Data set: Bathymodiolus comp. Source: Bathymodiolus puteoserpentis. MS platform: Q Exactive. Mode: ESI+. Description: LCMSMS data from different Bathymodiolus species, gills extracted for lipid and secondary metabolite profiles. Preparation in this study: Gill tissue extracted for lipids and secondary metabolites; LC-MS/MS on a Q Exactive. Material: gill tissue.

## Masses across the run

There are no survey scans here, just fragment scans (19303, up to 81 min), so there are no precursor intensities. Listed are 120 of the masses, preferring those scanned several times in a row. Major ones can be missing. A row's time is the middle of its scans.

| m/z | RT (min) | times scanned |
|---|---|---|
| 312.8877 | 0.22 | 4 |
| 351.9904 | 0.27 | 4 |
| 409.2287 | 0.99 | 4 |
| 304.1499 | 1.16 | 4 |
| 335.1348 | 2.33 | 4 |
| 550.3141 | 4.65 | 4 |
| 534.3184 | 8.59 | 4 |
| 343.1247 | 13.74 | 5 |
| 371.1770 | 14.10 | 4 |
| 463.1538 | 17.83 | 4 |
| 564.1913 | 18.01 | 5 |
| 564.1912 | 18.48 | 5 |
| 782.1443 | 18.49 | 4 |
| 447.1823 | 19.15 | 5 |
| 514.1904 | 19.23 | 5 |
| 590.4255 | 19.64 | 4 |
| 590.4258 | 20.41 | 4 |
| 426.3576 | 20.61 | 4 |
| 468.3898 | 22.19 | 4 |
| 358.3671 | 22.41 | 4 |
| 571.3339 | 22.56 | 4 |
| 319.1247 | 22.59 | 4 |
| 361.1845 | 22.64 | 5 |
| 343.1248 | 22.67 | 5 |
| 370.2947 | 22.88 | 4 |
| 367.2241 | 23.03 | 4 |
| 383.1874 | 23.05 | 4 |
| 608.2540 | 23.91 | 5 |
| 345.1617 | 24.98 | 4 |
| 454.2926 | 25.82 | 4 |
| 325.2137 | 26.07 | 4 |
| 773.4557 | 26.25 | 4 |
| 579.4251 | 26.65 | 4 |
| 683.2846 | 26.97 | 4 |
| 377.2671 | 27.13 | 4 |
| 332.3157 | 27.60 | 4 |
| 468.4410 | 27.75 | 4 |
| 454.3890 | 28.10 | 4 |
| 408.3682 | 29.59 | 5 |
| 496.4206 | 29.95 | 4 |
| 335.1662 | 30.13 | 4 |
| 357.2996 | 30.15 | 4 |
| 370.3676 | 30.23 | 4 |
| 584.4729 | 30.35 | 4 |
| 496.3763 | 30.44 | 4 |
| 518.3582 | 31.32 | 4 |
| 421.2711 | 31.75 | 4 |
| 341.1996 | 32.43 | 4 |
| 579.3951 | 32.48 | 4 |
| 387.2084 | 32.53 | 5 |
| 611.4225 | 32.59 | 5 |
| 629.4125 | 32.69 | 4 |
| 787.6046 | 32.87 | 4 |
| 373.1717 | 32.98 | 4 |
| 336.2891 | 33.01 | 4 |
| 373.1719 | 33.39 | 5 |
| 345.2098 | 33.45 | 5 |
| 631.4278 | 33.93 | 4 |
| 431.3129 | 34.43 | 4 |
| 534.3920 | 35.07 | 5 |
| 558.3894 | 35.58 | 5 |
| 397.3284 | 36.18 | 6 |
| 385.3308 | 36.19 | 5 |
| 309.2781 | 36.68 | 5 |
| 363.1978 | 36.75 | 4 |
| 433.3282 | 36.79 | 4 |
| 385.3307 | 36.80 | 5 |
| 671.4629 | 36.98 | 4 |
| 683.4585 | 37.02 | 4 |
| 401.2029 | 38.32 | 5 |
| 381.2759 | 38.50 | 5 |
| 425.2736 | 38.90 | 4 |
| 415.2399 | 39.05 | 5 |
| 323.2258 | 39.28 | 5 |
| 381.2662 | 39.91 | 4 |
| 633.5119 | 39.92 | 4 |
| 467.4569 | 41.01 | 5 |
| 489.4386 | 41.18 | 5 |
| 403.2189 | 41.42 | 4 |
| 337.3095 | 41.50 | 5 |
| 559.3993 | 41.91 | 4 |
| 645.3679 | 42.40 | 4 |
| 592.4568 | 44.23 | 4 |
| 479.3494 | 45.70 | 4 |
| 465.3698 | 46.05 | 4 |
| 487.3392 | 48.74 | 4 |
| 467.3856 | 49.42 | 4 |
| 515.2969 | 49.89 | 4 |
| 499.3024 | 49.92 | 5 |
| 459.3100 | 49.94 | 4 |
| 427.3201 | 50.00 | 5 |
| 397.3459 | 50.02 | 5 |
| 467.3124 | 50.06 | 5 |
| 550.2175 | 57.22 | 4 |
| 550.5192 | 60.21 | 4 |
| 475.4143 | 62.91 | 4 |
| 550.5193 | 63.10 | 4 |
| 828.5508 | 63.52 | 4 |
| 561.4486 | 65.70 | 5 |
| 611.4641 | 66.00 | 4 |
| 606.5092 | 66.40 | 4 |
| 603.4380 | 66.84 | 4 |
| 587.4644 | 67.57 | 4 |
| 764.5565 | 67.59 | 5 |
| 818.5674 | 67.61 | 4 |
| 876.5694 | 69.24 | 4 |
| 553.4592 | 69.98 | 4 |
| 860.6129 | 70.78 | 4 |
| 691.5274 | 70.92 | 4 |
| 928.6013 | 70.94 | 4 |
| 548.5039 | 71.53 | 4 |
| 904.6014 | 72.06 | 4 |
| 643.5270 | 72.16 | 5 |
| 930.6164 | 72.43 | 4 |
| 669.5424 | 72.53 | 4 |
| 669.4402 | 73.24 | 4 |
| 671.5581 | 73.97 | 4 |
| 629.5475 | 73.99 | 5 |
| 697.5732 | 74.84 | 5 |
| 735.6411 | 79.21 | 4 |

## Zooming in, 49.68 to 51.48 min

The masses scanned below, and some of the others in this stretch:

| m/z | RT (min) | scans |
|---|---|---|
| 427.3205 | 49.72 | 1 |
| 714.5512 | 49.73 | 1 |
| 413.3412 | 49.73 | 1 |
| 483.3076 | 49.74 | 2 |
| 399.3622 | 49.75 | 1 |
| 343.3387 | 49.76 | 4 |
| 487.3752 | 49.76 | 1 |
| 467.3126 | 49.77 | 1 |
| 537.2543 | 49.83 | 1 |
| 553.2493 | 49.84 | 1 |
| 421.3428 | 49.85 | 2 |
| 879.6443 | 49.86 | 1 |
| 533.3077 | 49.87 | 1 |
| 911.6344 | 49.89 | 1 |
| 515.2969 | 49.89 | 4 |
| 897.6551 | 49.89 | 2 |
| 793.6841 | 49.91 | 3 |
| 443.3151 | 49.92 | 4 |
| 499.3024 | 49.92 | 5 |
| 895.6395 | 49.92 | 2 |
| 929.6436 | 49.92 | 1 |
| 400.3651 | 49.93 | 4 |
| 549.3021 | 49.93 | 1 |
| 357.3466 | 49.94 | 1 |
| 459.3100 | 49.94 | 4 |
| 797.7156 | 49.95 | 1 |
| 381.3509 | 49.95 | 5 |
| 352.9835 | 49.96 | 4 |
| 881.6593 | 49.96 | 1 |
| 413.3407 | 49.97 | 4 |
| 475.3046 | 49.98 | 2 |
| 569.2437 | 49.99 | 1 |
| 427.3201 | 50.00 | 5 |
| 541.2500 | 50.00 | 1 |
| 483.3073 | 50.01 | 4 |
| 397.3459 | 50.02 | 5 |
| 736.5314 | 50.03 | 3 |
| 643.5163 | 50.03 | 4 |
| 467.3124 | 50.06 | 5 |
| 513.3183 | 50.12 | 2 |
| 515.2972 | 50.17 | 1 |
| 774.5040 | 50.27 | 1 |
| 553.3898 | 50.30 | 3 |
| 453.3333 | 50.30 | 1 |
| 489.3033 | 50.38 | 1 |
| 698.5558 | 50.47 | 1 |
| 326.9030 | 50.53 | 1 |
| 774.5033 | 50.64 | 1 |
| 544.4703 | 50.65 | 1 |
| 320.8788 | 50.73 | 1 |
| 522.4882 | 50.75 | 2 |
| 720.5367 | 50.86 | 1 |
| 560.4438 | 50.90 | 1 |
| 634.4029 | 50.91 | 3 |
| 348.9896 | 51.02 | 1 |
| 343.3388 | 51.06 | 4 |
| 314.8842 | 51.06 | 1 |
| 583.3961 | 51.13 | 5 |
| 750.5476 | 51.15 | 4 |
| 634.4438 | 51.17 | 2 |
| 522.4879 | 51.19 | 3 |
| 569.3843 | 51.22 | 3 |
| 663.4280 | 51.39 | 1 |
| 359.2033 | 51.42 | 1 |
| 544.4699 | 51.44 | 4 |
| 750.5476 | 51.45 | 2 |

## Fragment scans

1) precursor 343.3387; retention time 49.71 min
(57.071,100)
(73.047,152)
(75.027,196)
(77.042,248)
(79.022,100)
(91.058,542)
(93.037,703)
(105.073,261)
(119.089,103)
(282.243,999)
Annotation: No annotation.

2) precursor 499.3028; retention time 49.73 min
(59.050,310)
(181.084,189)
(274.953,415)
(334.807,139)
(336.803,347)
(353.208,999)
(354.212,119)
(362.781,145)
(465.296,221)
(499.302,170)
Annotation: Unassigned.

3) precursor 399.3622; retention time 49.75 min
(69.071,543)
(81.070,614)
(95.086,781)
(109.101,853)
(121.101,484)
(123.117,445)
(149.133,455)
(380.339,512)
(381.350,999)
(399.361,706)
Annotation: C28H47O+; most likely C28H46O as [M+H]+. No structure assigned. Confidence 0.72. Likely class: Steroids and steroid derivatives.
Ranked candidates for C28H46O [M+H]+:
- CC(C)CC=CC(C)C1CCC2C3=CCC4C(C)C(O)CCC4(C)C3CCC21C 0.09
- 27-Nor-4alpha-methyl-5alpha-ergosta-8(14),22-dien-3beta-ol, CCC(C)C=CC(C)C1CCC2=C3CCC4C(C)C(O)CCC4(C)C3CCC21C 0.05
- episterol, C=C(CCC(C)C1CCC2C3=CCC4CC(O)CCC4(C)C3CCC21C)C(C)C 0.03
- none of these 0.83
Annotated peaks:
- 69.071 = C5H9+
- 81.070 = C6H9+
- 95.086 = C7H11+
- 109.101 = C8H13+
- 121.101 = C9H13+
- 123.117 = C9H15+
- 149.133 = C11H17+
- 399.361 = C28H47O+ (precursor)

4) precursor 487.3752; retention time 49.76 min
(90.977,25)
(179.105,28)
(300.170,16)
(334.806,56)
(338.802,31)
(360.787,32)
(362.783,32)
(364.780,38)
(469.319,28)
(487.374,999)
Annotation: Unassigned.

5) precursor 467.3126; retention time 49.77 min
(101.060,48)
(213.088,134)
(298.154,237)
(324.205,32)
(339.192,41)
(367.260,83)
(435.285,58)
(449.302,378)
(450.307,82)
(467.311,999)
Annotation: By mass alone: 101.060 C5H9O2+.

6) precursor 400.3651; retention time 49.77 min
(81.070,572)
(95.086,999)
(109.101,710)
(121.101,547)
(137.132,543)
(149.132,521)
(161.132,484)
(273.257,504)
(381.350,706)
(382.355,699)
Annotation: Best ion formula, uncertain: C28H47O+. The selected precursor is its M+1 isotope peak. Confidence 0.88.

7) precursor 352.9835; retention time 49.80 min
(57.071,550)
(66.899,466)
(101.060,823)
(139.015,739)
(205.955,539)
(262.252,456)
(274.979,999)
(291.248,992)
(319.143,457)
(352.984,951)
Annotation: By mass alone: 101.060 C5H9O2+.

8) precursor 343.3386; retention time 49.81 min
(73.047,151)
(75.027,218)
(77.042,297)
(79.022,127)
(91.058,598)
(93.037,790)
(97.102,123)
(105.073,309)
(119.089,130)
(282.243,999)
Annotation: By mass alone: 97.102 C7H13+.

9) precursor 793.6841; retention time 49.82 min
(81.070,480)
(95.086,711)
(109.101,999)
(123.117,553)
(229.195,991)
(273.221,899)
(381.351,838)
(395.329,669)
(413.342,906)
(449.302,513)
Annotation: By mass alone: 123.117 C9H15+, 109.101 C8H13+, 95.086 C7H11+, 81.070 C6H9+.

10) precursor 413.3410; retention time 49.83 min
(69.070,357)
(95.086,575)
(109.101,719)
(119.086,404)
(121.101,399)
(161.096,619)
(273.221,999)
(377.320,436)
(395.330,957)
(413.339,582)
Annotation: By mass alone: 121.101 C9H13+, 119.086 C9H11+, 109.101 C8H13+, 95.086 C7H11+, 69.070 C5H9+.

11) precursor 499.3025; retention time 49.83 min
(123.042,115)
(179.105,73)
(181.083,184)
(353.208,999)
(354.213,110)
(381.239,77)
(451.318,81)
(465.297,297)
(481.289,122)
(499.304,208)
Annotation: Best ion formula, uncertain: C28H44NaO6+. Confidence 0.56.
Annotated peaks:
- 123.042 = C5H8NaO2+
- 179.105 = C9H16NaO2+
- 181.083 = C8H14NaO3+
- 353.208 = C21H30NaO3+
- 499.304 = C28H44NaO6+ (precursor)

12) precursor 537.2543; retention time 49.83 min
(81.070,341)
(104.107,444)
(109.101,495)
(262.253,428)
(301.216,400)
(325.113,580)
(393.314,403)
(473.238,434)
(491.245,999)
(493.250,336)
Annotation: Best ion formula, uncertain: C25H37N4O9+. The call may need more than this one scan. Confidence 0.72.
Annotated peaks:
- 81.070 = C6H9+
- 104.107 = C5H14NO+
- 109.101 = C8H13+
- 473.238 = C21H35N3O9+•

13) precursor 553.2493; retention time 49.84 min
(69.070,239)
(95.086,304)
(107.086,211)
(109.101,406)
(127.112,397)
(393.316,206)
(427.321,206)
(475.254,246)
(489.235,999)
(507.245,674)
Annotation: Neutral losses: CH2O2 to 507.245, CH2O2 + H2O to 489.235. By mass alone: 127.112 C8H15O+, 109.101 C8H13+, 107.086 C8H11+, 95.086 C7H11+, 69.070 C5H9+.

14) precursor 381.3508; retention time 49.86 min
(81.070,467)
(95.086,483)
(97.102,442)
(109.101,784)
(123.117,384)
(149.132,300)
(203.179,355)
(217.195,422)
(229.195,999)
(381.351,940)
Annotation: Ion formula C28H45+; adduct and structure open. Confidence 0.98.
Annotated peaks:
- 81.070 = C6H9+
- 95.086 = C7H11+
- 97.102 = C7H13+
- 109.101 = C8H13+
- 123.117 = C9H15+
- 149.132 = C11H17+
- 203.179 = C15H23+
- 217.195 = C16H25+
- 229.195 = C17H25+
- 381.351 = C28H45+ (precursor)

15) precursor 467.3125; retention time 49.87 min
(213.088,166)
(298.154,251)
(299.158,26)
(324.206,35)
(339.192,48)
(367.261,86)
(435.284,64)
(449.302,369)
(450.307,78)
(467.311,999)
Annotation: Unassigned.

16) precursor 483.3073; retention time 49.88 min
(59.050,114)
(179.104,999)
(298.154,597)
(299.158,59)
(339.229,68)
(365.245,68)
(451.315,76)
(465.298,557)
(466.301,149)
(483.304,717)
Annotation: Neutral losses: H2O to 465.298.

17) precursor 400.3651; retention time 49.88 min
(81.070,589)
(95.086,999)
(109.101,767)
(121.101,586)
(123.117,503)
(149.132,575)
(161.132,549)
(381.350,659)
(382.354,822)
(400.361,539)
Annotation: By mass alone: 149.132 C11H17+, 123.117 C9H15+, 121.101 C9H13+, 109.101 C8H13+, 95.086 C7H11+, 81.070 C6H9+.

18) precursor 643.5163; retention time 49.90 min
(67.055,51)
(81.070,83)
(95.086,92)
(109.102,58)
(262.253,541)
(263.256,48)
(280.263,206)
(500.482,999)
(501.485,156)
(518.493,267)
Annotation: [M+H]+ of C36H71N2O5P; a weak lead is CCCCCCCCCC=CCCC=CC(O)C(COP(=O)(O)CCN)NC(=O)CCCCCCCCCCCCCCC or something close to it. Confidence 0.52.
Ranked candidates for C36H71N2O5P [M+H]+:
- CCCCCCCCCC=CCCC=CC(O)C(COP(=O)(O)CCN)NC(=O)CCCCCCCCCCCCCCC 0.38
- none of these 0.62
Annotated peaks:
- 67.055 = C5H7+
- 81.070 = C6H9+
- 95.086 = C7H11+
- 109.102 = C8H13+
- 262.253 = C18H32N+
- 280.263 = C18H34NO+
- 500.482 = C34H62NO+
- 518.493 = C34H64NO2+

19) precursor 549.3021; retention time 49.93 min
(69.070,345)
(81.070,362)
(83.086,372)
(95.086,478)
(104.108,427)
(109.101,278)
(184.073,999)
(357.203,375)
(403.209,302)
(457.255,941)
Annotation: By mass alone: 109.101 C8H13+, 104.108 C5H14NO+, 95.086 C7H11+, 83.086 C6H11+, 81.070 C6H9+, 69.070 C5H9+. Commonly read as 104.108 (choline), though other structures fit.

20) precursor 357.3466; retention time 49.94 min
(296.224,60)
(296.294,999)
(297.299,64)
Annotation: Best ion formula, uncertain: C21H45N2O2+.

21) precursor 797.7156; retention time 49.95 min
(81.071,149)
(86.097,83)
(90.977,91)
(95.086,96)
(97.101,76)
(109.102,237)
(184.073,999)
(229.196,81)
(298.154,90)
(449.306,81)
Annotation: By mass alone: 109.102 C8H13+, 97.101 C7H13+, 95.086 C7H11+, 86.097 C5H12N+, 81.071 C6H9+.

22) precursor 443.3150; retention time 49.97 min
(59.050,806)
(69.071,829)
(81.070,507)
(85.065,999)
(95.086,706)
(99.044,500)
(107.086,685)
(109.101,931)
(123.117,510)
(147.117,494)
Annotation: Ion formula C28H43O4+; adduct and structure open. Confidence 0.99.
Annotated peaks:
- 59.050 = C3H7O+
- 69.071 = C5H9+
- 81.070 = C6H9+
- 85.065 = C5H9O+
- 95.086 = C7H11+
- 99.044 = C5H7O2+
- 107.086 = C8H11+
- 109.101 = C8H13+
- 123.117 = C9H15+
- 147.117 = C11H15+

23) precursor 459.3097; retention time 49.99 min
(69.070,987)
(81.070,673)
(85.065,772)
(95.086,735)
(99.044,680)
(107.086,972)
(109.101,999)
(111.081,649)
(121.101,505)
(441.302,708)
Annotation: Ion formula C28H43O5+; adduct and structure open. Confidence 0.99.
Annotated peaks:
- 69.070 = C5H9+
- 81.070 = C6H9+
- 85.065 = C5H9O+
- 95.086 = C7H11+
- 99.044 = C5H7O2+
- 107.086 = C8H11+
- 109.101 = C8H13+
- 111.081 = C7H11O+
- 121.101 = C9H13+
- 441.302 = C28H41O4+ (loss of H2O)

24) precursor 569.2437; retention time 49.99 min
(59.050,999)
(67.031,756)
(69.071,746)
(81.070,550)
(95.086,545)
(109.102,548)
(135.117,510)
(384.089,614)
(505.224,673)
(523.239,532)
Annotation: Neutral losses: CH2O2 to 523.239. By mass alone: 135.117 C10H15+, 109.102 C8H13+, 95.086 C7H11+, 81.070 C6H9+, 69.071 C5H9+.

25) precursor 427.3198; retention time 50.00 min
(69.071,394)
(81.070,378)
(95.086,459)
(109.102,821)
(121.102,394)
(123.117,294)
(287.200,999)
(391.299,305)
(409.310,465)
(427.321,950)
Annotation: Ion formula C28H43O3+; adduct and structure open. Confidence 1.00.
Annotated peaks:
- 69.071 = C5H9+
- 81.070 = C6H9+
- 95.086 = C7H11+
- 109.102 = C8H13+
- 121.102 = C9H13+
- 123.117 = C9H15+
- 287.200 = C19H27O2+
- 409.310 = C28H41O2+ (loss of H2O)
- 427.321 = C28H43O3+ (precursor)

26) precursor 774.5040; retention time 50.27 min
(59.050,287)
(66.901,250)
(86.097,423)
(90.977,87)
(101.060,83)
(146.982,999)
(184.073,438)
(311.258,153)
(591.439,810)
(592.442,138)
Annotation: C42H74NNaO8P+; most likely C42H74NO8P as [M+Na]+. No structure assigned. Confidence 0.94. Likely class: Glycerophospholipids.
Annotated peaks:
- 59.050 = C3H7O+
- 86.097 = C5H12N+
- 101.060 = C5H9O2+
- 146.982 = C2H5NaO4P+
- 311.258 = C19H35O3+

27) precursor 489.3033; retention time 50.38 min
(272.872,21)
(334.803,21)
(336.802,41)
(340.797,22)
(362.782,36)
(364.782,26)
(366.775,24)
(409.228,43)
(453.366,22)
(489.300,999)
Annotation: Not annotated.

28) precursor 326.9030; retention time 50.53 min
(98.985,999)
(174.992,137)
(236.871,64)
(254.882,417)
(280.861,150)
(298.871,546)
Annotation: Reads as inorganic or metal-containing ion. Confidence 0.80.

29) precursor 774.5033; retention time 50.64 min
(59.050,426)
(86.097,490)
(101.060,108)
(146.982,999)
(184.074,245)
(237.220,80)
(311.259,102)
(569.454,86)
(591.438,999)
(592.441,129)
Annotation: C42H74NNaO8P+; most likely C42H74NO8P as [M+Na]+. No structure assigned. Confidence 0.94.
Annotated peaks:
- 59.050 = C3H7O+
- 86.097 = C5H12N+
- 101.060 = C5H9O2+
- 146.982 = C2H5NaO4P+
- 237.220 = C14H30NaO+
- 311.259 = C19H35O3+

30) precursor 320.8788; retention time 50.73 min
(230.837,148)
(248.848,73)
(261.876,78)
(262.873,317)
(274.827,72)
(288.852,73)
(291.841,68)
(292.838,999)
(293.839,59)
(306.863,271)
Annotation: Reads as inorganic or metal-containing ion. Confidence 0.80.

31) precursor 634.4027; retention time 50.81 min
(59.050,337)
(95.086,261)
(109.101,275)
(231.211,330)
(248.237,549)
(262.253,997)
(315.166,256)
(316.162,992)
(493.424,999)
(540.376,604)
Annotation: By mass alone: 109.101 C8H13+, 95.086 C7H11+.

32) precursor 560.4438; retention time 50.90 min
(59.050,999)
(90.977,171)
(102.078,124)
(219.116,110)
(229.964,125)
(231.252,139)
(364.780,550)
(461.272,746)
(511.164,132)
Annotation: Best ion formula, uncertain: C31H63NO5P+.

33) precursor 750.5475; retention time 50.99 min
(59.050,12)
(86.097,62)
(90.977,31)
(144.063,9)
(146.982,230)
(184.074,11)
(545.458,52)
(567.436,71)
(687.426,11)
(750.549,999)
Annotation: Ion formula C41H77NNaO9+; adduct and structure open. Another ion of the same compound would help confirm this.

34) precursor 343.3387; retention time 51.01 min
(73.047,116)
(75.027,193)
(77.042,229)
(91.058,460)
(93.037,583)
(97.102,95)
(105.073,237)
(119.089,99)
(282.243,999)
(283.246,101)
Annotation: By mass alone: 97.102 C7H13+.

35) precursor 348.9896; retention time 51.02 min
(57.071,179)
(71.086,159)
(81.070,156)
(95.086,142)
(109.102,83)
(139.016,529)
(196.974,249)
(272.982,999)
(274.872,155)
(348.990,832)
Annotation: Ion formula C9H18Cl3NaO4P+; adduct and structure open.

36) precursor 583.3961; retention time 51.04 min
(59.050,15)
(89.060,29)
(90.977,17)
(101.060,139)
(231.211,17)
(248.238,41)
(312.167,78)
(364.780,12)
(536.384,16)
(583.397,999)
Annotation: Formula candidates: C31H55N2O8+, score 0.16. By mass alone: 101.060 C5H9O2+, 89.060 C4H9O2+, 59.050 C3H7O+. Commonly read as 89.060 (polyethylene glycol unit), though other structures fit.

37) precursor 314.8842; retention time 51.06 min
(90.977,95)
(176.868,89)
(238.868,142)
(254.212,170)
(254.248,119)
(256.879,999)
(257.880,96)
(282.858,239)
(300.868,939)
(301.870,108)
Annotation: Reads as inorganic or metal-containing ion. Confidence 0.80.

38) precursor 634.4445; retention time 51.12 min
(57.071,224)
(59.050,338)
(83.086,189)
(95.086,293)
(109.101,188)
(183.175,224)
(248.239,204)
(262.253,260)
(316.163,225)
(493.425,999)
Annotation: phosphatidylethanolamine; PE 28:1; C33H64NO8P; [M+H]+. Only the total of carbons and double bonds is known.
Annotated peaks:
- 57.071 = C4H9+
- 59.050 = C3H7O+
- 83.086 = C6H11+
- 95.086 = C7H11+
- 109.101 = C8H13+
- 183.175 = C12H23O+
- 248.239 = C17H30N+
- 262.253 = C18H32N+

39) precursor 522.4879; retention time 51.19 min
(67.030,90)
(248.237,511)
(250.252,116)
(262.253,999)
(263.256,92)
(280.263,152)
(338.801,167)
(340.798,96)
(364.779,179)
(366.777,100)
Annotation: Ion formula C33H64NO3+; adduct and structure open.

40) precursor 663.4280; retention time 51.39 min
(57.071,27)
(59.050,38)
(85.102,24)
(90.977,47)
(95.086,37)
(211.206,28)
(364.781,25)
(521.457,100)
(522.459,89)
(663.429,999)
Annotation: By mass alone: 95.086 C7H11+, 85.102 C6H13+.

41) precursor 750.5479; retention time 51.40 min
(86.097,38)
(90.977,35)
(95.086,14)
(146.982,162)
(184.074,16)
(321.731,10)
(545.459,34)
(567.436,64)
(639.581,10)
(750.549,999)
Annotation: Best ion formula, uncertain: C41H77NNaO9+. Another ion of the same compound would help confirm this.

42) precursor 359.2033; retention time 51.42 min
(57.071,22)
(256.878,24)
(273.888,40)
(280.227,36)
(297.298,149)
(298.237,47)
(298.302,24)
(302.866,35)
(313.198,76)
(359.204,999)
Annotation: Neutral losses: CH2O2 to 313.198. By mass alone: 57.071 C4H9+.

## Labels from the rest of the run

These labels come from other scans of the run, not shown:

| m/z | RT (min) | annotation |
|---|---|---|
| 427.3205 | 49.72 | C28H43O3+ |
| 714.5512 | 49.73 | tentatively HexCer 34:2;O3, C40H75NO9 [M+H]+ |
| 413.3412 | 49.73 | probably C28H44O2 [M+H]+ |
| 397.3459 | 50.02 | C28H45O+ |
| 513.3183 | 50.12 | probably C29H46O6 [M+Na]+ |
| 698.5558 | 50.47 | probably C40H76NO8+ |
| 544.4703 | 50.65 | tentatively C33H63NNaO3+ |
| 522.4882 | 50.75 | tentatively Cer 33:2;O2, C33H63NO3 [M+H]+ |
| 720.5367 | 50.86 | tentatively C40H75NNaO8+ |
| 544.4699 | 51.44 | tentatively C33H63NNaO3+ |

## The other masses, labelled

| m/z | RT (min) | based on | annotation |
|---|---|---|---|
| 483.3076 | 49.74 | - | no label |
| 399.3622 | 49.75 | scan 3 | probably C28H46O [M+H]+ |
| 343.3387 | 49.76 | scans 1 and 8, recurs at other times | no label (perhaps background, or a peak's tail) |
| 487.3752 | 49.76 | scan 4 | no label |
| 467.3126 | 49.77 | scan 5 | no label |
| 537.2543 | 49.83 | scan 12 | tentatively C25H37N4O9+ |
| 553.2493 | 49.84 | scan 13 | no label |
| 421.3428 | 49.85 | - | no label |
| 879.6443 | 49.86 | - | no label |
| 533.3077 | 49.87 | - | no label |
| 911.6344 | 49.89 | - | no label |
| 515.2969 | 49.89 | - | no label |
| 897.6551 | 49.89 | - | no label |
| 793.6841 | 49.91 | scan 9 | no label |
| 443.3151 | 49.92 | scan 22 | C28H43O4+ |
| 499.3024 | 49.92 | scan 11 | tentatively C28H44NaO6+ |
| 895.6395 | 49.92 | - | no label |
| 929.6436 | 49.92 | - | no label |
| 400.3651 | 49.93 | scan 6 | perhaps an isotope peak of C28H47O+ |
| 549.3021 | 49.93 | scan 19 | no label |
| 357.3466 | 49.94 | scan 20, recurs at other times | tentatively C21H45N2O2+ (perhaps background, or a peak's tail) |
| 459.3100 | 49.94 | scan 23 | C28H43O5+ |
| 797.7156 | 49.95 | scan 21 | no label |
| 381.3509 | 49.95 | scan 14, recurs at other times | C28H45+ (perhaps background, or a peak's tail) |
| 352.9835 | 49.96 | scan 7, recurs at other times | no label (perhaps background, or a peak's tail) |
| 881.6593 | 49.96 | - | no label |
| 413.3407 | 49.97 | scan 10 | no label |
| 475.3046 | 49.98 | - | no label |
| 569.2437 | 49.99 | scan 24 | no label |
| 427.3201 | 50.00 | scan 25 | C28H43O3+ |
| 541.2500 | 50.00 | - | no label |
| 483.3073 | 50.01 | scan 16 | no label |
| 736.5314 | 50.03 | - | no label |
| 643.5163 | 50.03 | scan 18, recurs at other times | tentatively CCCCCCCCCC=CCCC=CC(O)C(COP(=O)(O)CCN)NC(=O)CCCCCCCCCCCCCCC or an isomer, C36H71N2O5P [M+H]+ (perhaps background, or a peak's tail) |
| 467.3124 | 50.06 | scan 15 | no label |
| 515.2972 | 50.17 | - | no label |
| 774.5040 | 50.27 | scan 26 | probably C42H74NO8P [M+Na]+ |
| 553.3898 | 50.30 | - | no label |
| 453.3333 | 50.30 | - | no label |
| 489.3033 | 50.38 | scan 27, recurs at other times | no label (perhaps background, or a peak's tail) |
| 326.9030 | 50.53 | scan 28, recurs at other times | probably an inorganic or metal-containing ion (perhaps background, or a peak's tail) |
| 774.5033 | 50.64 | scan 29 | probably C42H74NO8P [M+Na]+ |
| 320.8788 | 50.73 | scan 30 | probably an inorganic or metal-containing ion |
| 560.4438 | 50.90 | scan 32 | tentatively C31H63NO5P+ |
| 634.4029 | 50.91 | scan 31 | no label |
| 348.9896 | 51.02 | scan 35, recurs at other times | probably C9H18Cl3NaO4P+ (perhaps background, or a peak's tail) |
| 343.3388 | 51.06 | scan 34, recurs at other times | no label (perhaps background, or a peak's tail) |
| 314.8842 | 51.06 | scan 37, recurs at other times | probably an inorganic or metal-containing ion (perhaps background, or a peak's tail) |
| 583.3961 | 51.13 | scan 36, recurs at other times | no label (perhaps background, or a peak's tail) |
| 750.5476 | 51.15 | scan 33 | probably C41H77NNaO9+ |
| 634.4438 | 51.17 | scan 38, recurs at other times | PE 28:1, C33H64NO8P [M+H]+ (perhaps background, or a peak's tail) |
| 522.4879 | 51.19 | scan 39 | probably C33H64NO3+ |
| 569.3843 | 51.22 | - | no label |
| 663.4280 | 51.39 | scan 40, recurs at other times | no label (perhaps background, or a peak's tail) |
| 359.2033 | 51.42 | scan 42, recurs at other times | no label (perhaps background, or a peak's tail) |
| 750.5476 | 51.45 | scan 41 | tentatively C41H77NNaO9+ |